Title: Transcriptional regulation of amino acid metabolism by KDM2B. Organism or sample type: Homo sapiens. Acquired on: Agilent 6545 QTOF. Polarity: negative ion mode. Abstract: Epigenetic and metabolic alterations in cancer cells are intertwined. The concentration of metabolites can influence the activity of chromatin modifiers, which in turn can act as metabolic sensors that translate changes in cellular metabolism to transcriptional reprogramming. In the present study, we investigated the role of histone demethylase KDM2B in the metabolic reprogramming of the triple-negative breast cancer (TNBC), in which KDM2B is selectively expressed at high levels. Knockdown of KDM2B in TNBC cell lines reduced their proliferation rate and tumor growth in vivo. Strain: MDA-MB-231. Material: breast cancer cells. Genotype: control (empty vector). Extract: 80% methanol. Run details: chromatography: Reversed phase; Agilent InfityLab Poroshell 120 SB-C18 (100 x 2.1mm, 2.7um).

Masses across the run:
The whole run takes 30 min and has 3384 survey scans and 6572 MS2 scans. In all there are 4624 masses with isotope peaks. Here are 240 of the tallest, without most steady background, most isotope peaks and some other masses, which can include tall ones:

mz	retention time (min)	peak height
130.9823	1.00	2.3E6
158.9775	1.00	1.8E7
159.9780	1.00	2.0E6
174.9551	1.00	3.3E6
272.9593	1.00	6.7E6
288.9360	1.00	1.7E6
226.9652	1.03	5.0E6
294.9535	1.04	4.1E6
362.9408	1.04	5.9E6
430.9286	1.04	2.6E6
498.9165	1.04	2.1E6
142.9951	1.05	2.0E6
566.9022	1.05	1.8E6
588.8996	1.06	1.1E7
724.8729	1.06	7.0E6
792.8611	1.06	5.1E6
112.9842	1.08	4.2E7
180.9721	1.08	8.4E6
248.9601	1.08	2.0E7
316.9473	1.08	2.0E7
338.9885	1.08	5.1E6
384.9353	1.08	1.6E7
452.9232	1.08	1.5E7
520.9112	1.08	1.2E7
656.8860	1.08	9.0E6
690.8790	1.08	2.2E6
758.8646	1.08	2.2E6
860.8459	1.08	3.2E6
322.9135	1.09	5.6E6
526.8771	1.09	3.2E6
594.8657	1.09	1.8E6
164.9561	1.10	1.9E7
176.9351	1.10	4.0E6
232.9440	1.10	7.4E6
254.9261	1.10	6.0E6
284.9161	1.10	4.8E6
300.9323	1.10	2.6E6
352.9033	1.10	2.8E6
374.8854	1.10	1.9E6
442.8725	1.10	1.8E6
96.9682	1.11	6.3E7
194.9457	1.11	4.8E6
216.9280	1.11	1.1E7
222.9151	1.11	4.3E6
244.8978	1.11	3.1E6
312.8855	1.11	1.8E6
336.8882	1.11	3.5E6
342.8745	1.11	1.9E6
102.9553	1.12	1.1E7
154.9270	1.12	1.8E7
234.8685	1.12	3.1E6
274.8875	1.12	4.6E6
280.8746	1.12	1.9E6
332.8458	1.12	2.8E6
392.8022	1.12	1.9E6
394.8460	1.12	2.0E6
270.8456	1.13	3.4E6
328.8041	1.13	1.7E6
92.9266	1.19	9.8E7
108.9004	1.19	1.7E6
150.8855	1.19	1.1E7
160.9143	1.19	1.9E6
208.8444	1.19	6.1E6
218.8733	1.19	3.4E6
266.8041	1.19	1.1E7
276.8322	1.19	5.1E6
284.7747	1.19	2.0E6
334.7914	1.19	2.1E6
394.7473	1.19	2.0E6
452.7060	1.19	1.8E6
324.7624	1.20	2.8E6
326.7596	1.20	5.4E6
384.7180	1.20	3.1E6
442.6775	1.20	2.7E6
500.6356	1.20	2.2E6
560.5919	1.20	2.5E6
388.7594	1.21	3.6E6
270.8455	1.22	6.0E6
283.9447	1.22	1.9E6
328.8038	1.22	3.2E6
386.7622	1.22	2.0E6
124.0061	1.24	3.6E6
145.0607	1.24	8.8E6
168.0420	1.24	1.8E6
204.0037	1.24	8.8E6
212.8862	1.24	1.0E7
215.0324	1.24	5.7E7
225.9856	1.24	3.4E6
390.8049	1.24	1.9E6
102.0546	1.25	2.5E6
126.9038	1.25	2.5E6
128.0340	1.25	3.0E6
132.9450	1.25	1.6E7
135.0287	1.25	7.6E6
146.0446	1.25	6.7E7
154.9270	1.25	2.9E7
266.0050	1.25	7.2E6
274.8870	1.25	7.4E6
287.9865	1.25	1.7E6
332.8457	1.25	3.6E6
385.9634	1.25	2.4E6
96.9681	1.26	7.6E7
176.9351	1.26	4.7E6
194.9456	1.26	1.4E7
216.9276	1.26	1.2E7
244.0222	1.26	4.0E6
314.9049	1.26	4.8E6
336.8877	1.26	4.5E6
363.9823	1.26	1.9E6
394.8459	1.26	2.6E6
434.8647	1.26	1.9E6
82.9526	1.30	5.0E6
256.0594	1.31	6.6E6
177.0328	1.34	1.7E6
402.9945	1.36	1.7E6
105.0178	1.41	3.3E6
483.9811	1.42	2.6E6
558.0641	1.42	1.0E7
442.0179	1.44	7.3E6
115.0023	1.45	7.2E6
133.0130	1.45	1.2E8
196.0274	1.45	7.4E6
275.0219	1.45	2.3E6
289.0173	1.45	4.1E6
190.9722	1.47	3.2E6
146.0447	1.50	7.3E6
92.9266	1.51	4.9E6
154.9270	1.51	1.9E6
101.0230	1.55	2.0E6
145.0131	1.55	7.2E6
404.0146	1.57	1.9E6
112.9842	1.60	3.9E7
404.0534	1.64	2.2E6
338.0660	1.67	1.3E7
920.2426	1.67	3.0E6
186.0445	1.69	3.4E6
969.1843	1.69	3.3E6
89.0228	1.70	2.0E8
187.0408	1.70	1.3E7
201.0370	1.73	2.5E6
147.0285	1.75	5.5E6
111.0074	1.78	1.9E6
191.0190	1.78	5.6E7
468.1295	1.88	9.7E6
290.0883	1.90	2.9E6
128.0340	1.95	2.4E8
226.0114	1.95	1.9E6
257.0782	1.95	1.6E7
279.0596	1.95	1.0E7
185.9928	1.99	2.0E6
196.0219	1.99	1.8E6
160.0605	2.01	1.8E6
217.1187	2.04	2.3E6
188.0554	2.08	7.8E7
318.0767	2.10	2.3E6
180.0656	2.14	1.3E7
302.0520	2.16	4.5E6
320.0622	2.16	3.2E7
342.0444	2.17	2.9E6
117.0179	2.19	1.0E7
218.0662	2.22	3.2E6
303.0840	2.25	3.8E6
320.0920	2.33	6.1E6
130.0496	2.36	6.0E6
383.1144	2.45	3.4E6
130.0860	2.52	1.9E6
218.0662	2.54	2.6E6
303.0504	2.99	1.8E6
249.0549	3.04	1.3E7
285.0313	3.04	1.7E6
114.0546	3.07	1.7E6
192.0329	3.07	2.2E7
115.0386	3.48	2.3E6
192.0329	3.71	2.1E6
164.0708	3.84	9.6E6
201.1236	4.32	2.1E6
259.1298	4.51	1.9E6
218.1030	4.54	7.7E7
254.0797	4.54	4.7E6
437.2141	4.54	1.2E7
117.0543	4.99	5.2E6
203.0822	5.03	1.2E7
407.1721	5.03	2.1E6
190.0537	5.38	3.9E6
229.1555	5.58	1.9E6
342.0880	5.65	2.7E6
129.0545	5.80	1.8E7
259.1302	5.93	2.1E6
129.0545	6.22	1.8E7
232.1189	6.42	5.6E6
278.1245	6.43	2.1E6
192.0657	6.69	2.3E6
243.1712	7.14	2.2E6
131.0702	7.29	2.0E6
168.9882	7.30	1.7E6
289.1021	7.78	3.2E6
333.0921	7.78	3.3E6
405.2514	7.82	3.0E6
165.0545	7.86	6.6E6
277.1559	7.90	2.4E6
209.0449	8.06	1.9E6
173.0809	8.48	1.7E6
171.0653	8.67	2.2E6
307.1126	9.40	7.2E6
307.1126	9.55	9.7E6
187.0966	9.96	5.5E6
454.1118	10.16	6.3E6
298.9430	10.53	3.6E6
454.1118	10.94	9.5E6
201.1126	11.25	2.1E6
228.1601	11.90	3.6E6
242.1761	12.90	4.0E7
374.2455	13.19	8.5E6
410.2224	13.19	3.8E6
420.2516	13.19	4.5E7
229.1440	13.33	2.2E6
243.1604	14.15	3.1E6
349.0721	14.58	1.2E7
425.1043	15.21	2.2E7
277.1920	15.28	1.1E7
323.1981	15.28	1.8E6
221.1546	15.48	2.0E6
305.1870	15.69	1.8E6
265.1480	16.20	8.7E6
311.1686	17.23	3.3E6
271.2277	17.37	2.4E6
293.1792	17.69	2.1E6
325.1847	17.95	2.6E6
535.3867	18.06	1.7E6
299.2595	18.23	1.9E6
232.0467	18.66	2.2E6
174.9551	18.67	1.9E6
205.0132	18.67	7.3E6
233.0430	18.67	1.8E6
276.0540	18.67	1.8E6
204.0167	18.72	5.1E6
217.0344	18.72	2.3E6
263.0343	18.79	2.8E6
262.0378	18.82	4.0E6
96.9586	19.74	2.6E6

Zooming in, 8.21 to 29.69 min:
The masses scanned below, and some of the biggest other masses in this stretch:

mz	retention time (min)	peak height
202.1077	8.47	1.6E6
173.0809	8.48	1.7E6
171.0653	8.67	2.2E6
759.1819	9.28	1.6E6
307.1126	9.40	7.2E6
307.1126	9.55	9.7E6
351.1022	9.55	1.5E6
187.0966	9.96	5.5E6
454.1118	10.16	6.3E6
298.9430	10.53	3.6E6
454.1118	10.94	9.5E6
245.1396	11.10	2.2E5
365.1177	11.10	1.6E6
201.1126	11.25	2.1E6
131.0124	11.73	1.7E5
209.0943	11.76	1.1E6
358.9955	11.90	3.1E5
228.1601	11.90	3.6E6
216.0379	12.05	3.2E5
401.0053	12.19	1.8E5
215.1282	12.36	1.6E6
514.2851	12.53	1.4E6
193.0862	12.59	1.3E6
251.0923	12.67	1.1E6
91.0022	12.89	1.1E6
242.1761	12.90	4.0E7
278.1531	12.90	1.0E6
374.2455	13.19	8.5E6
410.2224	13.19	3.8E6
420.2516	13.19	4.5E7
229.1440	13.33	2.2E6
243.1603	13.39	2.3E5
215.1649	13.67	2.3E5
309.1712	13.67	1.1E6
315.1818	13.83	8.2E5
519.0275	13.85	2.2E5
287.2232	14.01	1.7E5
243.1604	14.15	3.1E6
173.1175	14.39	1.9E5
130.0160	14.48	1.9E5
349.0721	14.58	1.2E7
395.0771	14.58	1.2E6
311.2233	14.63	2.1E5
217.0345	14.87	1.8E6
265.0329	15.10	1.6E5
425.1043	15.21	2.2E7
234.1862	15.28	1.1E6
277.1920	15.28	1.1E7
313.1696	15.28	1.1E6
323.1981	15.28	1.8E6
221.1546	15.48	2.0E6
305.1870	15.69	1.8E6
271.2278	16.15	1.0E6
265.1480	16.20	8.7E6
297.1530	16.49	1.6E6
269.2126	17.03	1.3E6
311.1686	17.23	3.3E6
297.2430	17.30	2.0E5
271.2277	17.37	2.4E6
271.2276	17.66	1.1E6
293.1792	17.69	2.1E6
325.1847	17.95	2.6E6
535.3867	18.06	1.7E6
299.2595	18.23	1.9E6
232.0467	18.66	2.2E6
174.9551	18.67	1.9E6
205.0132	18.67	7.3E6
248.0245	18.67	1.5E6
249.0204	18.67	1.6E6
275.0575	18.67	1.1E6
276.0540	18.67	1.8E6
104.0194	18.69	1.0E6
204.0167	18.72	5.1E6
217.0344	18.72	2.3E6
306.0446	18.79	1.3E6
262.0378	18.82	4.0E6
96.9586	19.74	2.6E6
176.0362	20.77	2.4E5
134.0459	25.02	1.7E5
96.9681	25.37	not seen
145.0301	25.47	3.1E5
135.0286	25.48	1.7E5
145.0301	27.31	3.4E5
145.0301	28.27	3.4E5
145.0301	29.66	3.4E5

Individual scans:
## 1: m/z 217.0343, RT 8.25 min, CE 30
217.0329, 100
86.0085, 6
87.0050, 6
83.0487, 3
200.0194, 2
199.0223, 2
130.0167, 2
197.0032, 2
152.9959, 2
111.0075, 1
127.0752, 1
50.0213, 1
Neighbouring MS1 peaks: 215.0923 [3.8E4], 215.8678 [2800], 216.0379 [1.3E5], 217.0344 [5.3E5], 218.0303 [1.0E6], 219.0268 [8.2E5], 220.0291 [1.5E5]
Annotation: Losses from the precursor: H2O to 199.0223.

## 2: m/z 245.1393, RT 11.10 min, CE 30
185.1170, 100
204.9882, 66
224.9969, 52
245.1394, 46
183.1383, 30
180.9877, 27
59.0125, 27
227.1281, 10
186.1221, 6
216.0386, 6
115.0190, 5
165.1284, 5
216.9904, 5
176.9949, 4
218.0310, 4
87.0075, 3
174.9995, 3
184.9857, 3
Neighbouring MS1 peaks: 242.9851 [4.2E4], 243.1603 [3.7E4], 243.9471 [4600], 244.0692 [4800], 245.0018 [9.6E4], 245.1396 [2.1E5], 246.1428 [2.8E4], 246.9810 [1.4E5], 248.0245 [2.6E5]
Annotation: Ion formula C12H21O5-; adduct and structure open. (p = 1.00).
Peak formulas, by exact mass: 59.0125 = C2H3O2- (C10H18O3 lost); 183.1383 = C11H19O2- (CH2O3 lost); 185.1170 = C10H17O3- (C2H4O2 lost); 227.1281 = C12H19O4- (H2O lost); 245.1394 = C12H21O5- precursor

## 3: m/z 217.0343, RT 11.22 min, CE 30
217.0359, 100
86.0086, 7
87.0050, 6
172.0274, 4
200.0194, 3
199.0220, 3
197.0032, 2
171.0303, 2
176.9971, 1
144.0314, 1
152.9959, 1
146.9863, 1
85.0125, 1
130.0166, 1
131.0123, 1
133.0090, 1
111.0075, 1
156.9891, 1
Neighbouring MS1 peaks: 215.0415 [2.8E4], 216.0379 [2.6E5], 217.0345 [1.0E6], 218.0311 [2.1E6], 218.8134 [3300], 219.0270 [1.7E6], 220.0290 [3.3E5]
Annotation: Losses from the precursor: H2O to 199.0220.

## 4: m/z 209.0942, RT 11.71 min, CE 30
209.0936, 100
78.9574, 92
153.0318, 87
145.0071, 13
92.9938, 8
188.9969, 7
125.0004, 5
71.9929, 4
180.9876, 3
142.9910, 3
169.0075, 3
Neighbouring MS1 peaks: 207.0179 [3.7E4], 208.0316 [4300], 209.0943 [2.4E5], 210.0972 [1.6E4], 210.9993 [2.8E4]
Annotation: Ion formula probably C8H18O4P-.

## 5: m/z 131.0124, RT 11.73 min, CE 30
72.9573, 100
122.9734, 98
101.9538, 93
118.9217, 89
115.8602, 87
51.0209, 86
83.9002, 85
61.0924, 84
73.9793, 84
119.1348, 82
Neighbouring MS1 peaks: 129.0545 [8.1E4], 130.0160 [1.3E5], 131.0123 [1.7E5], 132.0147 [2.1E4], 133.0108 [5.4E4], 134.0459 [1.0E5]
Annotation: Reads as inorganic or metal-containing ion. (p = 0.65)

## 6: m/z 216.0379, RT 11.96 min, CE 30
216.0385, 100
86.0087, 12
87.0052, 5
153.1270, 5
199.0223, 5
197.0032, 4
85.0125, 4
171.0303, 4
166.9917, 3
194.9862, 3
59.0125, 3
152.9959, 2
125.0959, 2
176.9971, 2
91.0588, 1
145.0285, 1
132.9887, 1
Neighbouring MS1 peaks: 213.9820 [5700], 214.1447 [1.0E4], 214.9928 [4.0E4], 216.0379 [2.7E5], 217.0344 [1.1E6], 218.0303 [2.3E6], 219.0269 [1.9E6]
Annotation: Unknown.

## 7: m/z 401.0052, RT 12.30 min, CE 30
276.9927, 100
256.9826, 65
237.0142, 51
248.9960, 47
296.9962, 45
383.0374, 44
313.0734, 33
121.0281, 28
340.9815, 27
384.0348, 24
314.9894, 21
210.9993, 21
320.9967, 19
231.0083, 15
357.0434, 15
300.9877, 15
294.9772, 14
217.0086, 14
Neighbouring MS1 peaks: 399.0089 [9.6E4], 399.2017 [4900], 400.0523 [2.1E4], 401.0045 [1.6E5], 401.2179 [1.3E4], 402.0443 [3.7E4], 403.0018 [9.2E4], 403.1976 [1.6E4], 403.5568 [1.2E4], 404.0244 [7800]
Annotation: Losses from the precursor: C2H4O2 to 340.9815.

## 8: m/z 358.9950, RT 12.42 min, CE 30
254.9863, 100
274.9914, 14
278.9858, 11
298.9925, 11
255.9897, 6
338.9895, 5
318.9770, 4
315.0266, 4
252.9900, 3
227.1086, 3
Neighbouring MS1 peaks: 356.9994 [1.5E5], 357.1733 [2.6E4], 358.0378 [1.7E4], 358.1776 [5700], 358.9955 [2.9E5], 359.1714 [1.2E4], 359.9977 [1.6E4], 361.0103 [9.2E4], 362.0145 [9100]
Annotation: Formula candidates: C15H7ClF3O5- 0.22.

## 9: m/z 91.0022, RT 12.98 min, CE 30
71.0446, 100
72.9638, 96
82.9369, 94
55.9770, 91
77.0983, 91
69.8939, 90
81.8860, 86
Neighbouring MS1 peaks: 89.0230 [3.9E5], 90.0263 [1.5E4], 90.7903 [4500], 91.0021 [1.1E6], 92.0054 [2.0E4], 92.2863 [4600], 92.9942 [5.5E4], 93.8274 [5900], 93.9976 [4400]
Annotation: Reads as inorganic or metal-containing ion. (p = 0.65)

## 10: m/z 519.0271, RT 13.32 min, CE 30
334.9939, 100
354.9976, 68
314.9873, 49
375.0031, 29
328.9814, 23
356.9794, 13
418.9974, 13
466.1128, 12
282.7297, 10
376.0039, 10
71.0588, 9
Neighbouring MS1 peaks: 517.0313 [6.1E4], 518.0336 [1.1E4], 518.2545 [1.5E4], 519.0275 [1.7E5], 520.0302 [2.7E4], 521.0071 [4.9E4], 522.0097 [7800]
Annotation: Formula candidates: C22H16ClN2O9S- 0.10.

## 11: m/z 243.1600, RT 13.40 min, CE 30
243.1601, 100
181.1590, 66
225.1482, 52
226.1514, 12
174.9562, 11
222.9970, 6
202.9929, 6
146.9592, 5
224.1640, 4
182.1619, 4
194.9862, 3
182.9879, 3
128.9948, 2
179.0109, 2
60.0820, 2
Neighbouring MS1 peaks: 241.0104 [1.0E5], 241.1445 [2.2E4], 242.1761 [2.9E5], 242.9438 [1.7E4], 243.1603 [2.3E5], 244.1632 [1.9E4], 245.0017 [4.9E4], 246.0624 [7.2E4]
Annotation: Losses from the precursor: H2O to 225.1482. Formula candidates: C13H23O4- 0.91. The first would be C13H24O4 as [M-H]-. Under C13H23O4-: fragment formulas: 225.1482 C13H21O3-, 181.1590 C12H21O-. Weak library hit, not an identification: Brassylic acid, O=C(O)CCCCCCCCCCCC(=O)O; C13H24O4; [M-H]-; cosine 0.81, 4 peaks.

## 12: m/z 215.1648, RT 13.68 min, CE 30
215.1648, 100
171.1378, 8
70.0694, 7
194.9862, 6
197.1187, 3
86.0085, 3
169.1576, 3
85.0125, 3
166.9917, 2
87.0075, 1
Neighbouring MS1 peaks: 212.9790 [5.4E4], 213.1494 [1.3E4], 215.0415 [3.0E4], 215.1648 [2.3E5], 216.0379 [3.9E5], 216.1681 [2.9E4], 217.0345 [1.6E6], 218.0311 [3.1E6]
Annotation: Ion formula probably C12H23O3-. A better scan would help confirm this.

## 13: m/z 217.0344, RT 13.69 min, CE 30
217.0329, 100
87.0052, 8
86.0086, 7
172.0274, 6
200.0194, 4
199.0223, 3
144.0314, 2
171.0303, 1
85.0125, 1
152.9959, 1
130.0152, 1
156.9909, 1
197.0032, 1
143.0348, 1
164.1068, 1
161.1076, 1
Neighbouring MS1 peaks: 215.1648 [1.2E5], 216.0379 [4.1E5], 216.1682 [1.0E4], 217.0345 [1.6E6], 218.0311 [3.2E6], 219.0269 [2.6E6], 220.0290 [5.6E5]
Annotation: Losses from the precursor: H2O to 199.0223.

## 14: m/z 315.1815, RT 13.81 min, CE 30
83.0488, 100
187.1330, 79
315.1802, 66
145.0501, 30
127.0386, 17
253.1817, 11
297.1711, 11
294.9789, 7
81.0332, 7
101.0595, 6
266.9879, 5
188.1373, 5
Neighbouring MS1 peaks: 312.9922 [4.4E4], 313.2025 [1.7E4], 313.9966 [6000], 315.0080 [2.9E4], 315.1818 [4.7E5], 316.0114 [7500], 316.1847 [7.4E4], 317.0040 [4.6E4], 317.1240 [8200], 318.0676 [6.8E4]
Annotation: Likely formula C16H28O6 ([M-H]-, ion C16H27O6-). (p = 1.00).
Chance of each structure for C16H28O6 [M-H]-: O=C(O)CCCCCCCCCOC(=O)CCCCC(=O)O (in silico) 0.15; 2-hydroxy-2-(9-hydroxynonyl)-1,3-dioxonane-4,9-dione, O=C1CCCCC(=O)OC(O)(CCCCCCCCCO)O1 0.08; 2-hydroxy-2-(5-hydroxynonan-5-yl)-1,3-dioxonane-4,9-dione, CCCCC(O)(CCCC)C1(O)OC(=O)CCCCC(=O)O1 0.03; not listed 0.74
Peak formulas, by exact mass: 81.0332 = C5H5O-; 83.0488 = C5H7O-; 101.0595 = C5H9O2-; 127.0386 = C6H7O3- (C10H20O3 lost); 145.0501 = C6H9O4- (C10H18O2 lost); 187.1330 = C10H19O3- (C6H8O3 lost); 315.1802 = C16H27O6- precursor

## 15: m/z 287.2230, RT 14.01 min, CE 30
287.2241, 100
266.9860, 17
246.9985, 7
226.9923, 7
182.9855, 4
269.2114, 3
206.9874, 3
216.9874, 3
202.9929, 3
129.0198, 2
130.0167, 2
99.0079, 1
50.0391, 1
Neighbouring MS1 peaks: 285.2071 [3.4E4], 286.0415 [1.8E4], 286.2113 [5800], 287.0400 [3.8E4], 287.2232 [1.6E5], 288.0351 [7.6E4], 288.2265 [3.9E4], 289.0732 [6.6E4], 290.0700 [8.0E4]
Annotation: Losses from the precursor: H2O to 269.2114.

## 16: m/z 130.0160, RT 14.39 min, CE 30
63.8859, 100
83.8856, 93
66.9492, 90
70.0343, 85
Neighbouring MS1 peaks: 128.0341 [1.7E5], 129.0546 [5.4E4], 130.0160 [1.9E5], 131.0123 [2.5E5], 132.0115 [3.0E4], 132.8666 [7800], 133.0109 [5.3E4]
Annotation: Reads as inorganic or metal-containing ion. (p = 0.65)

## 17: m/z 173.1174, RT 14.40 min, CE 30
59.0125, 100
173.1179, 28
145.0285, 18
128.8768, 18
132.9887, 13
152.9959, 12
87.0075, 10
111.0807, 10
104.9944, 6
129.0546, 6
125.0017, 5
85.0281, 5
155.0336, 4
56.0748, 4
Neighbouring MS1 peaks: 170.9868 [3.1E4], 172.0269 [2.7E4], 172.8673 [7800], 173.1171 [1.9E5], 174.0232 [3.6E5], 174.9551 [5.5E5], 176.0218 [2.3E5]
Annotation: Unknown.

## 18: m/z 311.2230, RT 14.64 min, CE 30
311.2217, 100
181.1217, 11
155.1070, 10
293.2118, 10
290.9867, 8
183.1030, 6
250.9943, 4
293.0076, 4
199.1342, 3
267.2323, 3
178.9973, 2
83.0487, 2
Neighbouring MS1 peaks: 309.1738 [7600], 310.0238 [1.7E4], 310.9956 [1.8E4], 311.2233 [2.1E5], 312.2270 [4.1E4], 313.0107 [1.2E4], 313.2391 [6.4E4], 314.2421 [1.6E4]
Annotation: The ion at 155.1070 would be the monomer if this is a proton-bound dimer. Losses from the precursor: CO2 to 267.2323.

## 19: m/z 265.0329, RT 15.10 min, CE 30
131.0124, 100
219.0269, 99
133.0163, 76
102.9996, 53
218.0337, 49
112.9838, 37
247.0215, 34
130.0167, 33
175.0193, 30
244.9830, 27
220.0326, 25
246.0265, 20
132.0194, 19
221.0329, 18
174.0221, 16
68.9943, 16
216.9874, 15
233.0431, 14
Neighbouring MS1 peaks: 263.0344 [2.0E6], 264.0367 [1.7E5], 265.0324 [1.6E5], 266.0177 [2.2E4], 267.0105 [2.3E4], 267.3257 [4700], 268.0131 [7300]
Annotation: Losses from the precursor: H2O to 247.0215, CH2O2 to 219.0269.

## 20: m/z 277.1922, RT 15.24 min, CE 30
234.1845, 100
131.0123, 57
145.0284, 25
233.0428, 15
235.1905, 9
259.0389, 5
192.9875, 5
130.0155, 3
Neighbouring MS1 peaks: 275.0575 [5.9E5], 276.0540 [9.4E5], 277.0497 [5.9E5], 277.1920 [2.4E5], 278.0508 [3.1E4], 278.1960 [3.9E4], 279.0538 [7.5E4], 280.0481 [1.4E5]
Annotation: Losses from the precursor: HNCO to 234.1845. Formula candidates: C16H25N2O2- 0.91. The first would be C16H26N2O2 as [M-H]-. Under C16H25N2O2-: peaks explained: 234.1845 C15H24NO-, 145.0284 C9H5O2-. The spectrum may be mixed.

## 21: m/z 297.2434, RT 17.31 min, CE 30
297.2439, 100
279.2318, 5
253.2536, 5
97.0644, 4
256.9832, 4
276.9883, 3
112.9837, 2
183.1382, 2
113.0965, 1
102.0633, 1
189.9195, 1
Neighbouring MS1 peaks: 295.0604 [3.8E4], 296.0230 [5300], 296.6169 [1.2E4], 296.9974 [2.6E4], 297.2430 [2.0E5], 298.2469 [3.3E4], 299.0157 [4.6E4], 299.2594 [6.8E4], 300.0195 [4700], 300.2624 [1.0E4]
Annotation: Losses from the precursor: H2O to 279.2318.

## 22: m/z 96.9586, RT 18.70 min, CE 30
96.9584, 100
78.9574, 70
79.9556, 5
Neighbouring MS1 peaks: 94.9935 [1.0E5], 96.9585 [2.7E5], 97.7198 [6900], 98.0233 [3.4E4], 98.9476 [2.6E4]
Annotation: Reads as inorganic or metal-containing ion. (p = 0.65)

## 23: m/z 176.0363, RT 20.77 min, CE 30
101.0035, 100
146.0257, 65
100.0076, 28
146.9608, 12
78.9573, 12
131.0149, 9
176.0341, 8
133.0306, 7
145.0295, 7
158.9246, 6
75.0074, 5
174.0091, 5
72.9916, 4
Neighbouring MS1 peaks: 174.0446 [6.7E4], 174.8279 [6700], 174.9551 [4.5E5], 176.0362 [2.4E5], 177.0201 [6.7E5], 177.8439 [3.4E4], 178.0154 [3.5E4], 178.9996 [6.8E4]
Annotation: Losses from the precursor: CH2O to 146.0257, C2H5NO2 to 101.0035.

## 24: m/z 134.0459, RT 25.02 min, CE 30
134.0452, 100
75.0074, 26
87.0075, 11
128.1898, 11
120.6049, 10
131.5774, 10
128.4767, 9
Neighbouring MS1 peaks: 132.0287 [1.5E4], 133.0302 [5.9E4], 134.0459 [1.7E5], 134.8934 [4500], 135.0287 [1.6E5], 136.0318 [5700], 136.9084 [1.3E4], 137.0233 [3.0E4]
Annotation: Ion formula C4H8NO4-; adduct and structure open. A better scan would help confirm this.

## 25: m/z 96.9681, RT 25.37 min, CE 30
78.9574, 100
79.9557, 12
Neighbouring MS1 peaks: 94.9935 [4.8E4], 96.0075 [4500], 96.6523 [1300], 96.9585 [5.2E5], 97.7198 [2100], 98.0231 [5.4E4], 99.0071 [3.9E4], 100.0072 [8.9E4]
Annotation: Reads as inorganic or metal-containing ion. (p = 0.65)

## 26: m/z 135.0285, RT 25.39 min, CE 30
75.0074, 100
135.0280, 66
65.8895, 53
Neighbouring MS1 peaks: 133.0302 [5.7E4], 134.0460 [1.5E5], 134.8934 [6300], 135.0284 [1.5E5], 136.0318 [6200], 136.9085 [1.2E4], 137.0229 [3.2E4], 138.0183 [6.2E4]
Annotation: Ion formula C4H7O5-; adduct and structure open. (p = 0.91).
Peak formulas, by exact mass: 75.0074 = C2H3O3- (C2H4O2 lost); 135.0280 = C4H7O5- precursor

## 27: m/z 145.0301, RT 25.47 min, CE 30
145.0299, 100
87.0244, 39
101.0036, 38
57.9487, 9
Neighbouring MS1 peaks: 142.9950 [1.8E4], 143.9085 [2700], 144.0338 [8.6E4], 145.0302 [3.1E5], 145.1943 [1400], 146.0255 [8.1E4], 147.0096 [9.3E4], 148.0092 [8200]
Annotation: Ion formula probably C2H5N6S-.

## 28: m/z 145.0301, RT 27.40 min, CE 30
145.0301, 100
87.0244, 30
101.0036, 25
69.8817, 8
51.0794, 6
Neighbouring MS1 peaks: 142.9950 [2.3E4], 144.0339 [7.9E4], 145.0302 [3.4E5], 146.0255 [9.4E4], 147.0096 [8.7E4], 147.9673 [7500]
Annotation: Ion formula probably C2H5N6S-.

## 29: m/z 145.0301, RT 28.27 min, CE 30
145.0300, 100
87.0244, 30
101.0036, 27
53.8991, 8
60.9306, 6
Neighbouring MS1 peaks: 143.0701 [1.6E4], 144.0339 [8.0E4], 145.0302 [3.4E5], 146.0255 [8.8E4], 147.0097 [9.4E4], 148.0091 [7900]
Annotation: Ion formula probably C2H5N6S-.

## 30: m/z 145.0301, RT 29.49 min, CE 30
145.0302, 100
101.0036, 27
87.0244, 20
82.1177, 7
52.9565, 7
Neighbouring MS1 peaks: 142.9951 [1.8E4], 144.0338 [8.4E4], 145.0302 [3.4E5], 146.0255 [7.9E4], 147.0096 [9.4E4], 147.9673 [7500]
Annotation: Ion formula probably C2H5N6S-.

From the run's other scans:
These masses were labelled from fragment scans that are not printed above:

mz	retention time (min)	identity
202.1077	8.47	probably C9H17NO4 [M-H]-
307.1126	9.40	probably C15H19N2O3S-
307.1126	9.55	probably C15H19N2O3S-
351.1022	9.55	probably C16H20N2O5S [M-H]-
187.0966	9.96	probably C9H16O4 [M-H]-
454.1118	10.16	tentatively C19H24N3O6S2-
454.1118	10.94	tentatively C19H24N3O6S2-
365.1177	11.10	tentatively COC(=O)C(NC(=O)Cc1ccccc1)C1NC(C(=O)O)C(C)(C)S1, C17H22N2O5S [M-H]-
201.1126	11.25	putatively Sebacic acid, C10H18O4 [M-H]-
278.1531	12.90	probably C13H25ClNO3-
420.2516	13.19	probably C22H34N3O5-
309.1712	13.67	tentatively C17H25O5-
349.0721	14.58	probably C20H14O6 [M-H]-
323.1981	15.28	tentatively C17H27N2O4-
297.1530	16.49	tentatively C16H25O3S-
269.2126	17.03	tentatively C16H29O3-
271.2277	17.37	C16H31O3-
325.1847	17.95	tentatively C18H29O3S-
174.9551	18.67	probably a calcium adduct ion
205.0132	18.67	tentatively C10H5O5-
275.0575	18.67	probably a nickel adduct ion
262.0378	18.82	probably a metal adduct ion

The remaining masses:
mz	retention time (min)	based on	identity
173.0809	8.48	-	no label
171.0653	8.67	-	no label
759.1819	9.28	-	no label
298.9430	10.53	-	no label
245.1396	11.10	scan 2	C12H21O5-
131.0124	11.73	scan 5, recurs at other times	probably an inorganic or metal-containing ion (perhaps background, or a peak's tail)
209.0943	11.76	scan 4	tentatively C8H18O4P-
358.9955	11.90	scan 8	no label
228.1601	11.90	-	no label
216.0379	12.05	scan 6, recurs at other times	no label (perhaps background, or a peak's tail)
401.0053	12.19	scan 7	no label
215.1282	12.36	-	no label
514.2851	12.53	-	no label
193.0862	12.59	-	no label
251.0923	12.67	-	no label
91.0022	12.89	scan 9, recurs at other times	probably an inorganic or metal-containing ion (perhaps background, or a peak's tail)
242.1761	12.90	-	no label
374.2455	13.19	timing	probably [M-H]- of the molecule that gives 420.2516 (C21H33N3O3)
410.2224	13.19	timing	probably [M+Cl]- of the molecule that gives 420.2516 (C21H33N3O3)
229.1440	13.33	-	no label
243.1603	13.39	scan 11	no label
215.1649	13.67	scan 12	tentatively C12H23O3-
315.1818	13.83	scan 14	probably C16H28O6 [M-H]-
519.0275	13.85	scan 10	no label
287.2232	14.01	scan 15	no label
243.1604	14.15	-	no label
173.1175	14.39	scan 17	no label
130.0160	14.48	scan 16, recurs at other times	probably an inorganic or metal-containing ion (perhaps background, or a peak's tail)
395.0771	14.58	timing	probably [M+HCOO]- of the molecule that gives 349.0721 (C20H14O6)
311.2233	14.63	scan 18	no label
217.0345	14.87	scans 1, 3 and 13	no label
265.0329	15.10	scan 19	no label
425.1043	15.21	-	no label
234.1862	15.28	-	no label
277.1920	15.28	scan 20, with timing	probably [M-H]- of the molecule that gives 323.1981 (tentatively C16H26N2O2)
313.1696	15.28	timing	probably [M+Cl]- of the molecule that gives 323.1981 (tentatively C16H26N2O2)
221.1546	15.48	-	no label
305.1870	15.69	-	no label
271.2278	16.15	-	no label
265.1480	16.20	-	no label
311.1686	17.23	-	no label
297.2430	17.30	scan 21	no label
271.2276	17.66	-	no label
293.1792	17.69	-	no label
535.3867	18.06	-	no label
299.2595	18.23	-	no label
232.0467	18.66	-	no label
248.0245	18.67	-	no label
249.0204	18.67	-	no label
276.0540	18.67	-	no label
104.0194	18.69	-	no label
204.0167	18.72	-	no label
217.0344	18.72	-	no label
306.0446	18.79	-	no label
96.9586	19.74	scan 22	probably an inorganic or metal-containing ion
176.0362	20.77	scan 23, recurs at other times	no label (perhaps background, or a peak's tail)
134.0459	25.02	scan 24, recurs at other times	probably C4H8NO4- (perhaps background, or a peak's tail)
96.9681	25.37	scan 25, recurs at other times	probably an inorganic or metal-containing ion (not in the survey scan, so doubtful) (perhaps background, or a peak's tail)
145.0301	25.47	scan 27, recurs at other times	tentatively C2H5N6S- (perhaps background, or a peak's tail)
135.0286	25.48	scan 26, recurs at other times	C4H7O5- (perhaps background, or a peak's tail)
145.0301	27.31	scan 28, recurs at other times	tentatively C2H5N6S- (perhaps background, or a peak's tail)
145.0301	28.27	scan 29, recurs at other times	tentatively C2H5N6S- (perhaps background, or a peak's tail)
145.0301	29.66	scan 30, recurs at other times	tentatively C2H5N6S- (perhaps background, or a peak's tail)

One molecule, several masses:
- At 13.19 min, 3 masses probably come from one molecule, C21H33N3O3: 420.2516 [M+HCOO]-, 374.2455 [M-H]- and 410.2224 [M+Cl]-.
- At 14.58 min, 2 masses probably come from one molecule, C20H14O6: 349.0721 [M-H]- and 395.0771 [M+HCOO]-.
- At 15.28 min, 3 masses probably come from one molecule, C16H26N2O2: 323.1981 [M+HCOO]-, 277.1920 [M-H]- and 313.1696 [M+Cl]-.